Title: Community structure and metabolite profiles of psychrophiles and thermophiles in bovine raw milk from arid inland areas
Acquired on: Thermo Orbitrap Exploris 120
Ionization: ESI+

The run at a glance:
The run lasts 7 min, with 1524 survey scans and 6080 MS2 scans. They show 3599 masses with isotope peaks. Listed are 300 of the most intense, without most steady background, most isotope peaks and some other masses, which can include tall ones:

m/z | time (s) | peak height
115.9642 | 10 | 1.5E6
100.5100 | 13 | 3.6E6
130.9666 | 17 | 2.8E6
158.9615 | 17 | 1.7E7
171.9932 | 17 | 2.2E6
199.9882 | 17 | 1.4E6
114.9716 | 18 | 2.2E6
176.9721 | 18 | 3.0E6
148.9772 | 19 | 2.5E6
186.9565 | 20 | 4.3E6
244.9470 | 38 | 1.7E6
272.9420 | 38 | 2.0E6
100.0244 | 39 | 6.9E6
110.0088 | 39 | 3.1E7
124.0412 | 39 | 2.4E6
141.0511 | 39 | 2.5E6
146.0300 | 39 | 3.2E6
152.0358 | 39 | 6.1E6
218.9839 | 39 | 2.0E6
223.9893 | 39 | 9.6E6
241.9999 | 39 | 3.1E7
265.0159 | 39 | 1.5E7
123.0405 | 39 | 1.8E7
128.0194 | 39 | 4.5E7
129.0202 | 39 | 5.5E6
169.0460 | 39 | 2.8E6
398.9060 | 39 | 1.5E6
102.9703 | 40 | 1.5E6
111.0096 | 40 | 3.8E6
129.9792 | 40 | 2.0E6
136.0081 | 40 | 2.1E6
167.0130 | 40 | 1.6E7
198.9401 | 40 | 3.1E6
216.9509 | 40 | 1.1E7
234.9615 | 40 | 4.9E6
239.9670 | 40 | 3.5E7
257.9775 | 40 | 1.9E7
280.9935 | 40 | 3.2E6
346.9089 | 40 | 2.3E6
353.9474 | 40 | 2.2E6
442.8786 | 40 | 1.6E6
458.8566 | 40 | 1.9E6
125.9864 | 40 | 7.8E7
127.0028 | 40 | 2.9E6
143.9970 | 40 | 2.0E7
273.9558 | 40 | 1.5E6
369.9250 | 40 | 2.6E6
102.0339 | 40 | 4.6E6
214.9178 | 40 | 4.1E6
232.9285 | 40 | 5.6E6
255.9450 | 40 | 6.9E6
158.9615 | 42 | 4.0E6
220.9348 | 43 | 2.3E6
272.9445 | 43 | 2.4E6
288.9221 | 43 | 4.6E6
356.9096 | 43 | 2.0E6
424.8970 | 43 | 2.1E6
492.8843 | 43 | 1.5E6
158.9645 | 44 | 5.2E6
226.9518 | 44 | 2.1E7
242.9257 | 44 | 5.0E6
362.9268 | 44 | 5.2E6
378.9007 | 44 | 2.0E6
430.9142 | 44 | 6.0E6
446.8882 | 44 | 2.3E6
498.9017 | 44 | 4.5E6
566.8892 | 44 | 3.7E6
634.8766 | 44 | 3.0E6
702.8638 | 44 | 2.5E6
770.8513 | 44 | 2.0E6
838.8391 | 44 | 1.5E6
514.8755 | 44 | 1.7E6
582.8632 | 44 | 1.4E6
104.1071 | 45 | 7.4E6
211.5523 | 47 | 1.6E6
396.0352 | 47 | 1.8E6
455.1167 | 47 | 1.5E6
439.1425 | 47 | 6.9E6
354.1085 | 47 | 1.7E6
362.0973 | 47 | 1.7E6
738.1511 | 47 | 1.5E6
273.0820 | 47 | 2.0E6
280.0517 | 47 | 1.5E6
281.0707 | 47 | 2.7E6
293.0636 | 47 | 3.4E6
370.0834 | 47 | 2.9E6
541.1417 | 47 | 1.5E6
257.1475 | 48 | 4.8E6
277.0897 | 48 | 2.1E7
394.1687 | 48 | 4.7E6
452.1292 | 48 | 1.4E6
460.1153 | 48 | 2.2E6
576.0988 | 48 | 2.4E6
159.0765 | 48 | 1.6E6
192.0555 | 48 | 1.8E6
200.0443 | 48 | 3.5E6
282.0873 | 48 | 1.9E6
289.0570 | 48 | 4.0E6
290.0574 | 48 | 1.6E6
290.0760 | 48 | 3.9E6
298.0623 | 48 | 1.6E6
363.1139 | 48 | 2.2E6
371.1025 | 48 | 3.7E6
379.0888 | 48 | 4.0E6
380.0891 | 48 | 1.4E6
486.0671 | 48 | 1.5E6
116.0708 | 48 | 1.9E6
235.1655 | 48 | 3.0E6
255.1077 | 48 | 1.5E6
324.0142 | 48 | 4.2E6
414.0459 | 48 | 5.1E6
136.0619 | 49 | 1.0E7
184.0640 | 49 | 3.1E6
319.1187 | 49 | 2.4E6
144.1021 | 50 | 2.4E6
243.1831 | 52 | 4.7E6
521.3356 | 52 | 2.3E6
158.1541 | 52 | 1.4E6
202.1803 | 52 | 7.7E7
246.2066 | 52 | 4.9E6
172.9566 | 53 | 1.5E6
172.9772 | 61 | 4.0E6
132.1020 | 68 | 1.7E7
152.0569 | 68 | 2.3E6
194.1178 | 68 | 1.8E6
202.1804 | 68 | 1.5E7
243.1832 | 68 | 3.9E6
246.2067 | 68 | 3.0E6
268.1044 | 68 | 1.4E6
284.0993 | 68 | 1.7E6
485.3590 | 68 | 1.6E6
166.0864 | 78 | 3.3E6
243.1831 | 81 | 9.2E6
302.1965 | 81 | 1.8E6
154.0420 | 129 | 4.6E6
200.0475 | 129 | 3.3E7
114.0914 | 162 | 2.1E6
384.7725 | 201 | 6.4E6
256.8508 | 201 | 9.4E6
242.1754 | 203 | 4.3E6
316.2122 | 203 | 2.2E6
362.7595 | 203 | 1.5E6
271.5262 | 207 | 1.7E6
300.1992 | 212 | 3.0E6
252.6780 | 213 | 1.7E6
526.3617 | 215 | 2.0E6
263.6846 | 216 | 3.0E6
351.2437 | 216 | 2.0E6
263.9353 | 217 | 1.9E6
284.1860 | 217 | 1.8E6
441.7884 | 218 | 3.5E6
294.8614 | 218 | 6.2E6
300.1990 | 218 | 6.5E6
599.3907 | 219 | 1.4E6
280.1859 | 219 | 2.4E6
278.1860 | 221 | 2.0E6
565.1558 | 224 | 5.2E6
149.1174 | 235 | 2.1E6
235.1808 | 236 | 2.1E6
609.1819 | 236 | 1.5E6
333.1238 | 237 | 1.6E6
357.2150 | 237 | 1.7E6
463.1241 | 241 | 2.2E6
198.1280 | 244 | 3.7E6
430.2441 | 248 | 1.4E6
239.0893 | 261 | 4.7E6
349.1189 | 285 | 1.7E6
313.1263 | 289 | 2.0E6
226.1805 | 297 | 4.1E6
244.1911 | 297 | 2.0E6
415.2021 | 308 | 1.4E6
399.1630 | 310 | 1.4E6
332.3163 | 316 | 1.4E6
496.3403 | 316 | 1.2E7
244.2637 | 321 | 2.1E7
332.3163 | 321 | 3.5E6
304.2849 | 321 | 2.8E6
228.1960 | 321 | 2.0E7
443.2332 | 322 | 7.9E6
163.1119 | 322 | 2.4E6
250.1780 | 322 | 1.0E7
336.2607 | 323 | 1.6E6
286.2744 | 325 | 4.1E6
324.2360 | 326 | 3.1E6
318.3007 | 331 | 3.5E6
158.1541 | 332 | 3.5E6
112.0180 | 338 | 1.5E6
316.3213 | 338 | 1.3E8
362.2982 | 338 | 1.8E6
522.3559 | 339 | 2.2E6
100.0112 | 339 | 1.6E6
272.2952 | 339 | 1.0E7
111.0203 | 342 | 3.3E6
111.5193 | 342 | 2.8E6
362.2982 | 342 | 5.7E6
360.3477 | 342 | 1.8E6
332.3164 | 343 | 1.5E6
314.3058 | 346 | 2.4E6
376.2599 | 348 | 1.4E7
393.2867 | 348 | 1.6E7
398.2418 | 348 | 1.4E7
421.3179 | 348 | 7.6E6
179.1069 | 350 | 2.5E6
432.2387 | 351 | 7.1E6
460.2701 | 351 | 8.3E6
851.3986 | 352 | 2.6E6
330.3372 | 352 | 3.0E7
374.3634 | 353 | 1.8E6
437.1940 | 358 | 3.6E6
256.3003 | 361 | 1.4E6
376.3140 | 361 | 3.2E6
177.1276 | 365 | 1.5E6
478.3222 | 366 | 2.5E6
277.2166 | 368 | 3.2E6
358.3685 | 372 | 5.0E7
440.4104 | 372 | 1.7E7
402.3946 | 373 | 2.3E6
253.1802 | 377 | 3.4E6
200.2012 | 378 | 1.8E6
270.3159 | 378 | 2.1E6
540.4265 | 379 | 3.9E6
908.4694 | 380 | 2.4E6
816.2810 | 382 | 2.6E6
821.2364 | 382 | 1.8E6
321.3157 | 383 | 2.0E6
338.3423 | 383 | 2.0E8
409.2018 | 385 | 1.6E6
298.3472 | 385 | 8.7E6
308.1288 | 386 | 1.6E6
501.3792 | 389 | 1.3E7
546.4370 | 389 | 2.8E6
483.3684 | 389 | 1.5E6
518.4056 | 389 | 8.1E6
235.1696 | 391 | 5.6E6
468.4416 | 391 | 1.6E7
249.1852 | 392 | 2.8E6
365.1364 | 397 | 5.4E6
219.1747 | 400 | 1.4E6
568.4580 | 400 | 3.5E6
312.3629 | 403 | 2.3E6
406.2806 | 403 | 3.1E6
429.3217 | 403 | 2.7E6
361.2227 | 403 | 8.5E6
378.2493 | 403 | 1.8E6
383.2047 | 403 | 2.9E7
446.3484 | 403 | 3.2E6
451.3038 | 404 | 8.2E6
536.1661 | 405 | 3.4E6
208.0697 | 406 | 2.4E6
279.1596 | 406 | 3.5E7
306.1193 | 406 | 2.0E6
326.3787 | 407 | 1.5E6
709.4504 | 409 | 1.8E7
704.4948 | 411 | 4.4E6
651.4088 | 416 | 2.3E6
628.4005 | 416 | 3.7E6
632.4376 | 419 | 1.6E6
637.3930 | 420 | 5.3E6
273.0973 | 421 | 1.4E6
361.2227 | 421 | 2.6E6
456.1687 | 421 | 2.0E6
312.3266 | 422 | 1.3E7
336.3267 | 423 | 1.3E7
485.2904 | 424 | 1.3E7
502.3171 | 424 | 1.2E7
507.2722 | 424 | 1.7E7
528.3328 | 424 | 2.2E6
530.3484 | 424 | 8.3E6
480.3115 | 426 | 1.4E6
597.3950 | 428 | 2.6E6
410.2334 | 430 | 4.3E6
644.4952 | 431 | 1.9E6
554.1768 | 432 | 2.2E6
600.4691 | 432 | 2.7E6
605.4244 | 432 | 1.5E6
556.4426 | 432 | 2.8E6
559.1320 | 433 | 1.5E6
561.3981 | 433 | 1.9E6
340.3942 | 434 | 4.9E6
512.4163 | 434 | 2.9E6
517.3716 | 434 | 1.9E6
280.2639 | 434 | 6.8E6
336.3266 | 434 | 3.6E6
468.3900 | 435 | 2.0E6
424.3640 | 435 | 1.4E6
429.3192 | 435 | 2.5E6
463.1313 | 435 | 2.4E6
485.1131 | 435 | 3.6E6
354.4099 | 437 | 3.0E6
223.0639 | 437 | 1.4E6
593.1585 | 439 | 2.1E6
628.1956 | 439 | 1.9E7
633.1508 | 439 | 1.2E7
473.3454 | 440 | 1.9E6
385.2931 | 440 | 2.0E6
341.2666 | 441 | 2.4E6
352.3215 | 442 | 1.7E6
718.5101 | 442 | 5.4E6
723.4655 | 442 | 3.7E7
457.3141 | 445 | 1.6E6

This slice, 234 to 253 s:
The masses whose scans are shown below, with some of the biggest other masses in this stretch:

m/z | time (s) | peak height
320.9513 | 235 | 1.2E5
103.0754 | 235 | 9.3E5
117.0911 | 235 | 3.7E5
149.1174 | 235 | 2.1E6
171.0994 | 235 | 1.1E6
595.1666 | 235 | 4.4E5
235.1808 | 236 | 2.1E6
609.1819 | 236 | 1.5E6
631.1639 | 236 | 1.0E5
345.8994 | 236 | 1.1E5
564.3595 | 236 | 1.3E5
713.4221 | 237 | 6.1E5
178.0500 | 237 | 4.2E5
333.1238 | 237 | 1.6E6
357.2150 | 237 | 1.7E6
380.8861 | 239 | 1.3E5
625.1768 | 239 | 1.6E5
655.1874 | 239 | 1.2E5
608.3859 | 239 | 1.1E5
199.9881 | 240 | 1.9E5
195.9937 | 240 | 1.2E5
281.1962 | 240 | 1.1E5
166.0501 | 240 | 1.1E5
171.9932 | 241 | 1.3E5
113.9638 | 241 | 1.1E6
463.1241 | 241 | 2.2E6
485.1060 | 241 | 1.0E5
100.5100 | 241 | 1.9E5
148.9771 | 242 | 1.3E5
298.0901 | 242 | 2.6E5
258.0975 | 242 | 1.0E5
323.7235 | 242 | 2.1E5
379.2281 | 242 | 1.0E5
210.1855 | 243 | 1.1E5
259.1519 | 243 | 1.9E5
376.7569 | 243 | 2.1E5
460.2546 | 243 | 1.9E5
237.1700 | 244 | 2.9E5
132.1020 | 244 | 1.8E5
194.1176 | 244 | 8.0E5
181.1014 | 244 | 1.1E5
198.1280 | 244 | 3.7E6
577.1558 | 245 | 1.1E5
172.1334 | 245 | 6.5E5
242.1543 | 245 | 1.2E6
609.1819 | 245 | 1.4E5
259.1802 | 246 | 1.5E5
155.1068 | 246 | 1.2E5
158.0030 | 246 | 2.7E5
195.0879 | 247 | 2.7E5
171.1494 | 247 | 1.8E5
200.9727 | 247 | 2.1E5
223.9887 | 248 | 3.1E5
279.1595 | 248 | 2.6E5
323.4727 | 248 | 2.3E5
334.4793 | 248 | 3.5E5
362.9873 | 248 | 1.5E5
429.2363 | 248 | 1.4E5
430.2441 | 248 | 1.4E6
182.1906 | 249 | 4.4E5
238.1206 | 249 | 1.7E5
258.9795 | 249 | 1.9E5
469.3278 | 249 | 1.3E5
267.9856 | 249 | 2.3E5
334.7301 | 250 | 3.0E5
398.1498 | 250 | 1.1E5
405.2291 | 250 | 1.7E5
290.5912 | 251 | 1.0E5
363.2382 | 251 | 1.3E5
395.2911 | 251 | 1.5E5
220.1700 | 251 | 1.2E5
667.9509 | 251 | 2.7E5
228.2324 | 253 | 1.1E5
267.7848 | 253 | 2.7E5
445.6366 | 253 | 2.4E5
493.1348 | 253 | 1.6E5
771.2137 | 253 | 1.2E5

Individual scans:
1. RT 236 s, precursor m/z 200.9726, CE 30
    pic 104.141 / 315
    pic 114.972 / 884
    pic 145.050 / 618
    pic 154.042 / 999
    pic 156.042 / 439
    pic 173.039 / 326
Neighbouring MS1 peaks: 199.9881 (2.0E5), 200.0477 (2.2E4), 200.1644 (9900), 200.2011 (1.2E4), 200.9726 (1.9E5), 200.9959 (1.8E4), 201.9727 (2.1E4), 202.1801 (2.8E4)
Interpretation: Reads as inorganic or metal-containing ion. A better scan would help confirm this.

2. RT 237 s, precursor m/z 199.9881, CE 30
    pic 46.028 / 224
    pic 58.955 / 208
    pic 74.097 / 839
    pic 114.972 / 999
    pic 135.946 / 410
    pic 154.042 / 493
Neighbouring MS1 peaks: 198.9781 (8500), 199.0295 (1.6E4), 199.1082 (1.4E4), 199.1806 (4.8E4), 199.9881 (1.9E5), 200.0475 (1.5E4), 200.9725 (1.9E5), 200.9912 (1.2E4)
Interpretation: Reads as metal adduct ion.

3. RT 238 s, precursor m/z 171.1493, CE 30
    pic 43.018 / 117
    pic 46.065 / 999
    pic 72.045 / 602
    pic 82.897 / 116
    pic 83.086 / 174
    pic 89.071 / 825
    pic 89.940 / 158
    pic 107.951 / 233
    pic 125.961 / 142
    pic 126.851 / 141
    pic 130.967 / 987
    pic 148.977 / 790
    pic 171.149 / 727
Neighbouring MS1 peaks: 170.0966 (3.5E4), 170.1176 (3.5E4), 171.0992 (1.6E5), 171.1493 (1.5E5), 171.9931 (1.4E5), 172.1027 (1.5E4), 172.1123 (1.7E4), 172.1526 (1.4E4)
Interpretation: Tentatively 3-Cyclohexyl-1,1-dimethylurea, CN(C)C(=O)NC1CCCCC1 (C9H18N2O, [M+H]+). The spectrum may be mixed.
Candidates for C9H18N2O [M+H]+, with the chance of each: 3-Cyclohexyl-1,1-dimethylurea, CN(C)C(=O)NC1CCCCC1 (58%) | not listed (42%)
Peaks: 43.018: C2H3O+ | 46.065: C2H8N+ | 72.045: C3H6NO+ | 83.086: C6H11+ | 89.071: C3H9N2O+ | 171.149: C9H19N2O+ (precursor)

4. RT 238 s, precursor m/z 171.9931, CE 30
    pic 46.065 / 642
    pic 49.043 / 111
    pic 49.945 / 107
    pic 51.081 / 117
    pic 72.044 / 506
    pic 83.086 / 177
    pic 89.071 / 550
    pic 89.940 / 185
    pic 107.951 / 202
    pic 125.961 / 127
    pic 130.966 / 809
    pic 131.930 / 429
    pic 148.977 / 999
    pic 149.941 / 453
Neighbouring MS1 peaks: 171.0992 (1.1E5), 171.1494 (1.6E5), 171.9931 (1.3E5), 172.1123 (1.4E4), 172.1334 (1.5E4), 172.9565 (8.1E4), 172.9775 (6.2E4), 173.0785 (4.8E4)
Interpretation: Reads as inorganic or metal-containing ion.

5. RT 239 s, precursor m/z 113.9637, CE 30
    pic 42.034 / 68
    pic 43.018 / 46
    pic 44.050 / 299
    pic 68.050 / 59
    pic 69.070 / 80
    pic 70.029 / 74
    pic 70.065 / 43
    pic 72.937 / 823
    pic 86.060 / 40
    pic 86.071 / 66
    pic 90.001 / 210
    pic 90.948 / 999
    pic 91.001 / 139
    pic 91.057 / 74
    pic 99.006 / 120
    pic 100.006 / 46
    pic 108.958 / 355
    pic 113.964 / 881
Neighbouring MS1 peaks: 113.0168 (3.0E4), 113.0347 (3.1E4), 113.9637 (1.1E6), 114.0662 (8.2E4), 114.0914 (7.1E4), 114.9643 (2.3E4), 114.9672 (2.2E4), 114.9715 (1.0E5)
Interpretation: Likely iron adduct ion: FeC2H4NO+.

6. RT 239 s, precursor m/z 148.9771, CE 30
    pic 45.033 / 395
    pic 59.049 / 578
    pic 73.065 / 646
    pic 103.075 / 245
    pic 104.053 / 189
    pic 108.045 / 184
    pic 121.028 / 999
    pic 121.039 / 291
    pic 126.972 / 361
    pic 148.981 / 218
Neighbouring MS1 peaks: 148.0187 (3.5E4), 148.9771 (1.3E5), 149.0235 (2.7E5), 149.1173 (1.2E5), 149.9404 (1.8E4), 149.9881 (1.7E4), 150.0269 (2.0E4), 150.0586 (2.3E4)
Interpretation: Unassigned. The spectrum may be mixed.

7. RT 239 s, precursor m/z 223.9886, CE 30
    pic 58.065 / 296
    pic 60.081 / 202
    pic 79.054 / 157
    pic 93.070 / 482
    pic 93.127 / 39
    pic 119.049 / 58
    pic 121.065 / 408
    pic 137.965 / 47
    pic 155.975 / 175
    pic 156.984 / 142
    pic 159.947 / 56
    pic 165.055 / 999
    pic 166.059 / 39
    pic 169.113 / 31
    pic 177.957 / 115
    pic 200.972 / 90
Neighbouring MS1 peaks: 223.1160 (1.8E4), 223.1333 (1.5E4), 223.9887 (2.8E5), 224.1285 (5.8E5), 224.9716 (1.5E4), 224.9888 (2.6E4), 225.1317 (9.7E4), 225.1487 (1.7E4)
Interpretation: No confident match or formula. The spectrum may be mixed.

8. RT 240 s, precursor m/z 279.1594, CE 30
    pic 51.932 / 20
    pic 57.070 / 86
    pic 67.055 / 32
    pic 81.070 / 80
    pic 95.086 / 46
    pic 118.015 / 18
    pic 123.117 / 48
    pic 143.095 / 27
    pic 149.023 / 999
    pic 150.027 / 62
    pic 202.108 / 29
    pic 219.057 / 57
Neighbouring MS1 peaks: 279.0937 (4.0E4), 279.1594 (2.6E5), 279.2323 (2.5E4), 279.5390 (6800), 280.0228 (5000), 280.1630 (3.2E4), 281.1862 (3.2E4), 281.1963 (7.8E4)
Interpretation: [M+H]+ of C16H22O4; a weak lead is Dibutyl phthalate, CCCCOC(=O)c1ccccc1C(=O)OCCCC or something close to it. Likely class: Benzene and substituted derivatives.
Peaks: 57.070: C4H9+ | 81.070: C6H9+ | 95.086: C7H11+ | 123.117: C9H15+ | 149.023: C8H5O3+

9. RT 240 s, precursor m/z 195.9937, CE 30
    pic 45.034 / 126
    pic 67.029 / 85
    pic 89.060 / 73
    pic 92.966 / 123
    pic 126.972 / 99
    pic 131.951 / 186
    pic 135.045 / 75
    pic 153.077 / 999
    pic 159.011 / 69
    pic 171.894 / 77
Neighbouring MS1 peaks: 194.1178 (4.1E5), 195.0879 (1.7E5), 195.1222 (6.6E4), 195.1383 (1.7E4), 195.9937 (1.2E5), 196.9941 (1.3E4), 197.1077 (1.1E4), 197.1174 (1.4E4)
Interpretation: Not annotated.

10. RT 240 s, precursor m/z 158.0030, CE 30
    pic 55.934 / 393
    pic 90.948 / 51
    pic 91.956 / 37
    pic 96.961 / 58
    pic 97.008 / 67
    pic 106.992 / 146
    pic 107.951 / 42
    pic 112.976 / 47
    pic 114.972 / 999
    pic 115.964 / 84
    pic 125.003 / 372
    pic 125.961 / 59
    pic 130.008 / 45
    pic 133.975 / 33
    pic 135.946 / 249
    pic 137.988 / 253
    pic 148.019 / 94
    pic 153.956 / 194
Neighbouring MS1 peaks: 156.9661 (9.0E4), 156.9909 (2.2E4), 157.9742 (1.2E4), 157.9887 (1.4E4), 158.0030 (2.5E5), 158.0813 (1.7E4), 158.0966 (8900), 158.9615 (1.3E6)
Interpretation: Reads as inorganic or metal-containing ion.

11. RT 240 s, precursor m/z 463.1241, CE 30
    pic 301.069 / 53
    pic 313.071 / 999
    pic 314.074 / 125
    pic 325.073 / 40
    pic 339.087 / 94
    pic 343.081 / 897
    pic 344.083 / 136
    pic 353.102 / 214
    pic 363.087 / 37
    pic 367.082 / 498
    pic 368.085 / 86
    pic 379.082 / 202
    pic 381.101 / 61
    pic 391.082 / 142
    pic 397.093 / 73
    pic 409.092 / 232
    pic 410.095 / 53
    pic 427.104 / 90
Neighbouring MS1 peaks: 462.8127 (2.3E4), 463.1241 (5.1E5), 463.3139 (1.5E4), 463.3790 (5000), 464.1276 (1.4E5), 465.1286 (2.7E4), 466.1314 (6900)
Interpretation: The ion is C22H23O11+. Likely class: Flavonoids.
Peaks: 313.071: C17H13O6+ | 339.087: C19H15O6+ | 343.081: C18H15O7+ | 353.102: C20H17O6+ | 367.082: C20H15O7+ | 379.082: C21H15O7+ | 391.082: C22H15O7+ | 397.093: C21H17O8+ | 409.092: C22H17O8+ | 427.104: C22H19O9+

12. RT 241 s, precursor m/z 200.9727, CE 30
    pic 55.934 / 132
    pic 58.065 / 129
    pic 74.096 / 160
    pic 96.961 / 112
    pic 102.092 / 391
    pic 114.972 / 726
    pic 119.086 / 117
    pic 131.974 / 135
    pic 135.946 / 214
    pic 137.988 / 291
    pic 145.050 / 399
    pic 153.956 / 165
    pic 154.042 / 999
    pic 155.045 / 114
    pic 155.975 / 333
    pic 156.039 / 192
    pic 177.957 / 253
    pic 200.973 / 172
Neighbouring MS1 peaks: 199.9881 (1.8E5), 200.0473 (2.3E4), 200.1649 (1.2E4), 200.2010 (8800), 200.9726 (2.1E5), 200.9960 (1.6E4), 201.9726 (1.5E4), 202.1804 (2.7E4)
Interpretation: Reads as inorganic or metal-containing ion.

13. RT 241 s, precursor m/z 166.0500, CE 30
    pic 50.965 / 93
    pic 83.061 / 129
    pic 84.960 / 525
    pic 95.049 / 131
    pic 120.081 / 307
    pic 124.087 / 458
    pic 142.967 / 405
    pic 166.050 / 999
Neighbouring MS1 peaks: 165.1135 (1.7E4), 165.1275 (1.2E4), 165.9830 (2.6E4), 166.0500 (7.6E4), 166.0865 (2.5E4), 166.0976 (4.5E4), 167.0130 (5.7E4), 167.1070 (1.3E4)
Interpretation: The ion is C8H8NO3+. A better scan would help confirm this. Some main peaks are unassigned, so the spectrum may be mixed. The spectrum may be mixed.

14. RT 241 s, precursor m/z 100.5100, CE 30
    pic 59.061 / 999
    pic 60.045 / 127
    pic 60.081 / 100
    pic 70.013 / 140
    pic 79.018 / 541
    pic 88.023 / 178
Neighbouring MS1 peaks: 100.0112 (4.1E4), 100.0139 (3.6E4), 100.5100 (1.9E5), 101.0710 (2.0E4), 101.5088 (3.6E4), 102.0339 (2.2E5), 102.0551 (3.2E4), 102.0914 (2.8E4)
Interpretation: Unassigned.

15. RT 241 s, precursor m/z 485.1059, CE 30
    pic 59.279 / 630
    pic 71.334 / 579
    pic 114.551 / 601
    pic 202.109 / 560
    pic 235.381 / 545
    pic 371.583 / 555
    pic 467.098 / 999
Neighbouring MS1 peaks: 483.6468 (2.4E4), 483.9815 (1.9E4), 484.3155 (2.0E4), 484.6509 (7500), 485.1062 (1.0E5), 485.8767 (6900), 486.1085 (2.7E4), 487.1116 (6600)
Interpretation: The ion is C22H22NaO11+. Another ion of the same compound would help confirm this. Some main peaks are unassigned, so the spectrum may be mixed.

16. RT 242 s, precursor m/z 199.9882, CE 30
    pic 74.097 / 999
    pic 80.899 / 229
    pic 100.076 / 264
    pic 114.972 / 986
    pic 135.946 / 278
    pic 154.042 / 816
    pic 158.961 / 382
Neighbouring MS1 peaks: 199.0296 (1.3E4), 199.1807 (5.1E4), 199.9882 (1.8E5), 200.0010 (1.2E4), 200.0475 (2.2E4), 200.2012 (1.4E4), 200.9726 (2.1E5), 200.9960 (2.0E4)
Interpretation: Likely iron adduct ion: FeC5H8N2O3+. A better scan would help confirm this.

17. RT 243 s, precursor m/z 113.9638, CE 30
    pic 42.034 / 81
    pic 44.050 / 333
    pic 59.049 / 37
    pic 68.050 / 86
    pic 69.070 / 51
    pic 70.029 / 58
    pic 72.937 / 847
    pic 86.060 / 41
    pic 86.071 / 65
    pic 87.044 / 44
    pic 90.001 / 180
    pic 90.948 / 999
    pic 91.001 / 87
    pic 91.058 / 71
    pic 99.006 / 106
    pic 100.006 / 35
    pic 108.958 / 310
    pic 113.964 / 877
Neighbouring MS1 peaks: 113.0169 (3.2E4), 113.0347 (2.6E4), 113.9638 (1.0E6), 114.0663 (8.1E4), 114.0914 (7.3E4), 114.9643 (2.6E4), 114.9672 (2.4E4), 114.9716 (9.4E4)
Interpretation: Likely iron adduct ion: FeC2H4NO+.

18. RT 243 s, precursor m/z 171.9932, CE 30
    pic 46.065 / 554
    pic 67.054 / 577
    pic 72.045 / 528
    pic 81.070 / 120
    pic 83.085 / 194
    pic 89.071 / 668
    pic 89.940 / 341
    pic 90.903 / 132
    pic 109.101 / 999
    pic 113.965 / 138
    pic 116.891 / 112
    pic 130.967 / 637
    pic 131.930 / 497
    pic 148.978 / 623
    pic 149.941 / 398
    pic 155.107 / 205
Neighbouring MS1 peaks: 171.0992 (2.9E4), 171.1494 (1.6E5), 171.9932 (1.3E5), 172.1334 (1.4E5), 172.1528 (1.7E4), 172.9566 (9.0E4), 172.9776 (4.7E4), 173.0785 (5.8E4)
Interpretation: Reads as inorganic or metal-containing ion. A better scan would help confirm this. The spectrum may be mixed.

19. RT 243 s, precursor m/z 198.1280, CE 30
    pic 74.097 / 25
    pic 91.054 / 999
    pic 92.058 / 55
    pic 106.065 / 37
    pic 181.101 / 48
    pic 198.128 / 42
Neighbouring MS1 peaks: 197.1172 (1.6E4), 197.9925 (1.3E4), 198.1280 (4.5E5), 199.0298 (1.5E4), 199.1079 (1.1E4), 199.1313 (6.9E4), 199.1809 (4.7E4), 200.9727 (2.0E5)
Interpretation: The ion is C14H16N+. Likely class: Benzene and substituted derivatives.
Peaks: 91.054: C7H7+ | 181.101: C14H13+ | 198.128: C14H16N+ (precursor)

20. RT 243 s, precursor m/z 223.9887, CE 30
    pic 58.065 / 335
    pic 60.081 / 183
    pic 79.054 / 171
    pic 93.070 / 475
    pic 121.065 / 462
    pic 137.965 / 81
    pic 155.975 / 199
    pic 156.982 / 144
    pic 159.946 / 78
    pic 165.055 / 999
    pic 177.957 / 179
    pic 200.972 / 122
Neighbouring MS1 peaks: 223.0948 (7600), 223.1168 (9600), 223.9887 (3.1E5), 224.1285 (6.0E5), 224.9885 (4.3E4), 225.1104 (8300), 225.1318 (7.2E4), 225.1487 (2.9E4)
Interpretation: Not annotated. The spectrum may be mixed.

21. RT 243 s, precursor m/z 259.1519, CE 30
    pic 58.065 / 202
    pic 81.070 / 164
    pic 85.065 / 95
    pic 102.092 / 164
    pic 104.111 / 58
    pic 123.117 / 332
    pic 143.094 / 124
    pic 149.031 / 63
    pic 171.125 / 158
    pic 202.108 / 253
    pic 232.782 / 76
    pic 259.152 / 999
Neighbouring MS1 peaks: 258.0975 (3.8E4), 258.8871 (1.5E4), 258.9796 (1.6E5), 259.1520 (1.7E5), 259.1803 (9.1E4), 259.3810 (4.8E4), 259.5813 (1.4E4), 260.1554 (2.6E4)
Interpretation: By mass alone: 123.117 C9H15+, 102.092 C5H12NO+, 81.070 C6H9+, 58.065 C3H8N+. The spectrum may be mixed.

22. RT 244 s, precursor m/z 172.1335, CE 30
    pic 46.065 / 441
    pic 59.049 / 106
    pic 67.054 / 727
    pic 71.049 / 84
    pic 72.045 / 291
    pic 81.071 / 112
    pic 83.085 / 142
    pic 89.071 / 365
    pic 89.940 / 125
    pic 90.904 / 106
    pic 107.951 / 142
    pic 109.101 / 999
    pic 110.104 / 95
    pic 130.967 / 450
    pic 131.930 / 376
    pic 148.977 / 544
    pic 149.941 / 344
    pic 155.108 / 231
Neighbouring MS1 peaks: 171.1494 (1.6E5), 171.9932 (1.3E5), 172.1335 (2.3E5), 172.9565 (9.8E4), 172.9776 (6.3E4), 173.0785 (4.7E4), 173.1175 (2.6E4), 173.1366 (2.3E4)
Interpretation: The ion is C9H18NO2+. A better scan would help confirm this.
Candidates for C9H17NO2 [M+H]+, with the chance of each: gabapentin, NCC1(CC(=O)O)CCCCC1 (12%) | not listed (88%)
Peaks: 46.065: C2H8N+ | 59.049: C3H7O+ | 67.054: C5H7+ | 71.049: C4H7O+ | 72.045: C3H6NO+ | 81.071: C6H9+ | 83.085: C6H11+ | 109.101: C8H13+ | 155.108: C9H15O2+

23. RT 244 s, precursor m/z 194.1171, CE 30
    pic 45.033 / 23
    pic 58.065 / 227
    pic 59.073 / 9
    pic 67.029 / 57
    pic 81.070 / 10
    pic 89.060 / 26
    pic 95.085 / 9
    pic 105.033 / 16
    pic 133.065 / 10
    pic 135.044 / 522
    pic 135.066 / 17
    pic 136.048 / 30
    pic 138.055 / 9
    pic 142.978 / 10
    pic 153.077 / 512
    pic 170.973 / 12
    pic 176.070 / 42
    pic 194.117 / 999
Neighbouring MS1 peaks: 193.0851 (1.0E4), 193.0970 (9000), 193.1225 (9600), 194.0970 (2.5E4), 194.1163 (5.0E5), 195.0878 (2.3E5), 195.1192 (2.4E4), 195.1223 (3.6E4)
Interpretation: Tentative composition C11H16NO2+.
Peaks: 45.033: C2H5O+ | 58.065: C3H8N+ | 135.044: C8H7O2+ | 194.117: C11H16NO2+ (precursor)

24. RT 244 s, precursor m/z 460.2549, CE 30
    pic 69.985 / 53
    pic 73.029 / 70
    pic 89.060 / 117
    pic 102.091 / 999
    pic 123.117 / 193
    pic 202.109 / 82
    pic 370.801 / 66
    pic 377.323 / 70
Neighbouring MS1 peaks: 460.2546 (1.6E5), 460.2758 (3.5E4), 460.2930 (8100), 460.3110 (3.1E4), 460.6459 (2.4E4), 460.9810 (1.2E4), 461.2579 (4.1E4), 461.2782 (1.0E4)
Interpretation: Ion C22H38NO9+, likely [M+H]+ of C22H37NO9; structure open. A better scan would help confirm this.
Candidates for C22H37NO9 [M+H]+, with the chance of each: COC(=O)CCC(=O)OCCOC(=O)CCC(=O)OCCN1C(C)(C)CC(O)CC1(C)C (in silico) (13%) | not listed (87%)
Peaks: 73.029: C3H5O2+ | 89.060: C4H9O2+ | 102.091: C5H12NO+ | 123.117: C9H15+

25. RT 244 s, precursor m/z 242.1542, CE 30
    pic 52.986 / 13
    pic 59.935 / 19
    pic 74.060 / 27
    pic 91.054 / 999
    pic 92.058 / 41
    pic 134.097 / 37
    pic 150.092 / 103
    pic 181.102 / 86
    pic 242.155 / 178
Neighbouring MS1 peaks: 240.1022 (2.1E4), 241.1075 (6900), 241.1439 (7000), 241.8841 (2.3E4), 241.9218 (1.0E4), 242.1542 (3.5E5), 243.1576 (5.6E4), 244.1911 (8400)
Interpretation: The ion is C16H20NO+. Likely class: Benzene and substituted derivatives.
Peaks: 91.054: C7H7+ | 150.092: C9H12NO+ | 181.102: C14H13+ | 242.155: C16H20NO+ (precursor)

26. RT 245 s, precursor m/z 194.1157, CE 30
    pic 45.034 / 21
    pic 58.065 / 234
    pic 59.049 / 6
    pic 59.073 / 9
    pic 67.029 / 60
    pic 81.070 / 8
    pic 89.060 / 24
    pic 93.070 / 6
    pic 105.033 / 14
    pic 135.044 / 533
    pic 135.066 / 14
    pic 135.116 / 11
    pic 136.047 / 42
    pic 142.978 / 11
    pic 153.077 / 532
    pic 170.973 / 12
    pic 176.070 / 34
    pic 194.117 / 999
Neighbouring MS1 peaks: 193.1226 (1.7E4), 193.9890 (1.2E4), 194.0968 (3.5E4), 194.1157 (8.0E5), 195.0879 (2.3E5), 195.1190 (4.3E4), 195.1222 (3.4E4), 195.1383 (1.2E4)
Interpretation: By mass alone: 153.077 C6H9N4O+, 58.065 C3H8N+.

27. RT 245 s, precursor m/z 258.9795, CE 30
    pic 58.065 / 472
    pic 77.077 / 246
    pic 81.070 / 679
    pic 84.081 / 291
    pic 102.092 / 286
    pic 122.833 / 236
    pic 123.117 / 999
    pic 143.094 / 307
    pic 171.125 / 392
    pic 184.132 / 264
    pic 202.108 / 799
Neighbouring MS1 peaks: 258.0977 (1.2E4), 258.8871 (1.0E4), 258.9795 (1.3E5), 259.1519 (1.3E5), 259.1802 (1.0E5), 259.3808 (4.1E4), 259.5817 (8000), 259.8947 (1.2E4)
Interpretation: By mass alone: 58.065 C3H8N+. The spectrum may be mixed.

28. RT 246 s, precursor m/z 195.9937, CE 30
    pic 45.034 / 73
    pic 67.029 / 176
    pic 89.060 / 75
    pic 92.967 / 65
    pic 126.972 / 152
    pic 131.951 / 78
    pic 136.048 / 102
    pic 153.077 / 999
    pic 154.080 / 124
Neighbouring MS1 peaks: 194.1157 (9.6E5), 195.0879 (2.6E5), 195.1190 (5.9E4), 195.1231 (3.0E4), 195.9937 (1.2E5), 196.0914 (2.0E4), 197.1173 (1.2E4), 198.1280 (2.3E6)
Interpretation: Unknown.

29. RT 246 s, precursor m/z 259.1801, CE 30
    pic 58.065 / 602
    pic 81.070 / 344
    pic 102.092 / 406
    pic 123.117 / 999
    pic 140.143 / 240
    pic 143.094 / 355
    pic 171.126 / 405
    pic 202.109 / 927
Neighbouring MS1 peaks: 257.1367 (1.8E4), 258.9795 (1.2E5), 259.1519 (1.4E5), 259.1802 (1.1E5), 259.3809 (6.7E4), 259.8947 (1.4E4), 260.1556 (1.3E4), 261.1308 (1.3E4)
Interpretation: Tentative composition C16H23N2O+. Another ion of the same compound would help confirm this. The spectrum may be mixed.
Peaks: 58.065: C3H8N+ | 81.070: C6H9+ | 102.092: C5H12NO+ | 123.117: C9H15+ | 140.143: C9H18N+

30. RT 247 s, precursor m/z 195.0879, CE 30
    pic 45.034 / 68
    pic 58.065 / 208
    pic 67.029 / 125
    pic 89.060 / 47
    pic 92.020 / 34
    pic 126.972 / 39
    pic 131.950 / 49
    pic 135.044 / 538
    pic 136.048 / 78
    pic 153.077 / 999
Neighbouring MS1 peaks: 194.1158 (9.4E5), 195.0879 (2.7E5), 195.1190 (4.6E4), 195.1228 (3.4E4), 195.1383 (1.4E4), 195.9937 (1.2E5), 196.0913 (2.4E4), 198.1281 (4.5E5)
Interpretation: The ion is C8H11N4O2+.
Peaks: 45.034: C2H5O+ | 58.065: C3H8N+ | 67.029: C3H3N2+ | 153.077: C6H9N4O+

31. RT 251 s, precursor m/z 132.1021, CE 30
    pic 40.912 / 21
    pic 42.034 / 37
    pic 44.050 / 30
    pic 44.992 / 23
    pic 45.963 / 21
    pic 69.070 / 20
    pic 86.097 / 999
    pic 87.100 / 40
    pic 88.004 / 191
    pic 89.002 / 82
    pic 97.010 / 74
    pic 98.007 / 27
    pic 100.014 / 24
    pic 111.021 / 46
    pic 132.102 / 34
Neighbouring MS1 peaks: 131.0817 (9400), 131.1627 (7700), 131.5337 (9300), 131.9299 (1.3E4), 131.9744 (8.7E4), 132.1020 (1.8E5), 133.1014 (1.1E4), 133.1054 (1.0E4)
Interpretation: Ion C6H14NO2+, likely [M+H]+ of C6H13NO2; structure open. Likely class: Carboxylic acids and derivatives.
Candidates for C6H13NO2 [M+H]+, with the chance of each: Leucine, CC(C)CC(N)C(=O)O (13%) | Isoleucine, CCC(C)C(N)C(=O)O (6%) | Norleucine, CCCCC(N)C(=O)O (4%) | not listed (77%)
Peaks: 86.097: C5H12N+ | 132.102: C6H14NO2+ (precursor)

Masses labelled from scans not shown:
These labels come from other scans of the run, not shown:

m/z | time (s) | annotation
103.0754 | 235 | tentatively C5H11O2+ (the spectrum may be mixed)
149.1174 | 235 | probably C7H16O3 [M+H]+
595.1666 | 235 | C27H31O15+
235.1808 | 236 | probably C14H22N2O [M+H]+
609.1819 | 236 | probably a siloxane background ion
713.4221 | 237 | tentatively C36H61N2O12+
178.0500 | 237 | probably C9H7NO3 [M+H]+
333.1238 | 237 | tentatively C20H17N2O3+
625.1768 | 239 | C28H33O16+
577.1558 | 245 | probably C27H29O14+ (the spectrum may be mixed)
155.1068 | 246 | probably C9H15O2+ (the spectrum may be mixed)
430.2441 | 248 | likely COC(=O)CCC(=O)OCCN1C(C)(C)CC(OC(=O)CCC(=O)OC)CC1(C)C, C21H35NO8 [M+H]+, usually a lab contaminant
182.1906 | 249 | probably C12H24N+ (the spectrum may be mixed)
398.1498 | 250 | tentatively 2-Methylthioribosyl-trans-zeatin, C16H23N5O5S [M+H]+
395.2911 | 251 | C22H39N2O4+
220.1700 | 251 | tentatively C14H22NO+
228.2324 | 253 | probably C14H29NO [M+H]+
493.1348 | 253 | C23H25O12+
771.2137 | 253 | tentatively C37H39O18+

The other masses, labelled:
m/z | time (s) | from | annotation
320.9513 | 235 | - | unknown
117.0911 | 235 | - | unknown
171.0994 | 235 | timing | probably [M+Na]+ of the molecule that gives 149.1174 (C7H16O3)
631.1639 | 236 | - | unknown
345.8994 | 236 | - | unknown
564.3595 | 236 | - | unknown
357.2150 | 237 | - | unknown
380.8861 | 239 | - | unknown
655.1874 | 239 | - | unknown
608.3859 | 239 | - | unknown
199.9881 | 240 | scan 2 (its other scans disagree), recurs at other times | probably a metal adduct ion (perhaps background, or a peak's tail)
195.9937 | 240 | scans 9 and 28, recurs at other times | unknown (perhaps background, or a peak's tail)
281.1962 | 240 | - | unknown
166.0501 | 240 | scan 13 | probably C8H8NO3+ (the spectrum may be mixed)
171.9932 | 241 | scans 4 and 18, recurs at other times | probably an inorganic or metal-containing ion (perhaps background, or a peak's tail)
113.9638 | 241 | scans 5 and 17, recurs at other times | probably an iron adduct ion (perhaps background, or a peak's tail)
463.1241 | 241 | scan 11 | C22H23O11+
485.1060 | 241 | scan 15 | probably C22H22NaO11+ (the spectrum may be mixed)
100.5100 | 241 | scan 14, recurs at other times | unknown (perhaps background, or a peak's tail)
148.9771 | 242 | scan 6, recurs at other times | unknown (perhaps background, or a peak's tail)
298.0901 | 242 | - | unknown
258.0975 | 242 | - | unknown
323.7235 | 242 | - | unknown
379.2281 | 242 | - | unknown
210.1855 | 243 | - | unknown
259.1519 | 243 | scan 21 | unknown
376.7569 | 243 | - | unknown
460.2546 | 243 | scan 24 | probably C22H37NO9 [M+H]+
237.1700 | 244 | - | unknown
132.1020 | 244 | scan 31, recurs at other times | probably C6H13NO2 [M+H]+ (perhaps background, or a peak's tail)
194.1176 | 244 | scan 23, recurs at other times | tentatively C11H16NO2+ (perhaps background, or a peak's tail)
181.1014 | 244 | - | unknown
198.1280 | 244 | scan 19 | C14H16N+
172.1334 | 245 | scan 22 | probably C9H18NO2+
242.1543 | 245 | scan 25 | C16H20NO+
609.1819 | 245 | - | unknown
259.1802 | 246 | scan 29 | tentatively C16H23N2O+ (the spectrum may be mixed)
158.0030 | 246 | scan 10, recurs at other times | probably an inorganic or metal-containing ion (perhaps background, or a peak's tail)
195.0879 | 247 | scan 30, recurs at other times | C8H11N4O2+ (perhaps background, or a peak's tail)
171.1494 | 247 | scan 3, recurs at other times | tentatively 3-Cyclohexyl-1,1-dimethylurea, C9H18N2O [M+H]+ (the spectrum may be mixed) (perhaps background, or a peak's tail)
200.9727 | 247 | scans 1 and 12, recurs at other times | probably an inorganic or metal-containing ion (perhaps background, or a peak's tail)
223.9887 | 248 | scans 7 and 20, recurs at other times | unknown (perhaps background, or a peak's tail)
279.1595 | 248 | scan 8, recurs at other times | tentatively Dibutyl phthalate or an isomer, C16H22O4 [M+H]+, usually a lab contaminant (perhaps background, or a peak's tail)
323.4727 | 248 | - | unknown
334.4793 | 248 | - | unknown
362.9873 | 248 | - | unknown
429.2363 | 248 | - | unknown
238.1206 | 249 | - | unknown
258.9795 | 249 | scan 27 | unknown
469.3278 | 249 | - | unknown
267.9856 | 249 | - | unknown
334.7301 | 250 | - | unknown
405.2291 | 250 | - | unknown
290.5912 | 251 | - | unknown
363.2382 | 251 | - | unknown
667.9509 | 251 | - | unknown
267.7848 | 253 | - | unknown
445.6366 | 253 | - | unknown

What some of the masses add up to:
- At 235 s, 2 masses probably come from one molecule, C7H16O3: 149.1174 [M+H]+ and 171.0994 [M+Na]+.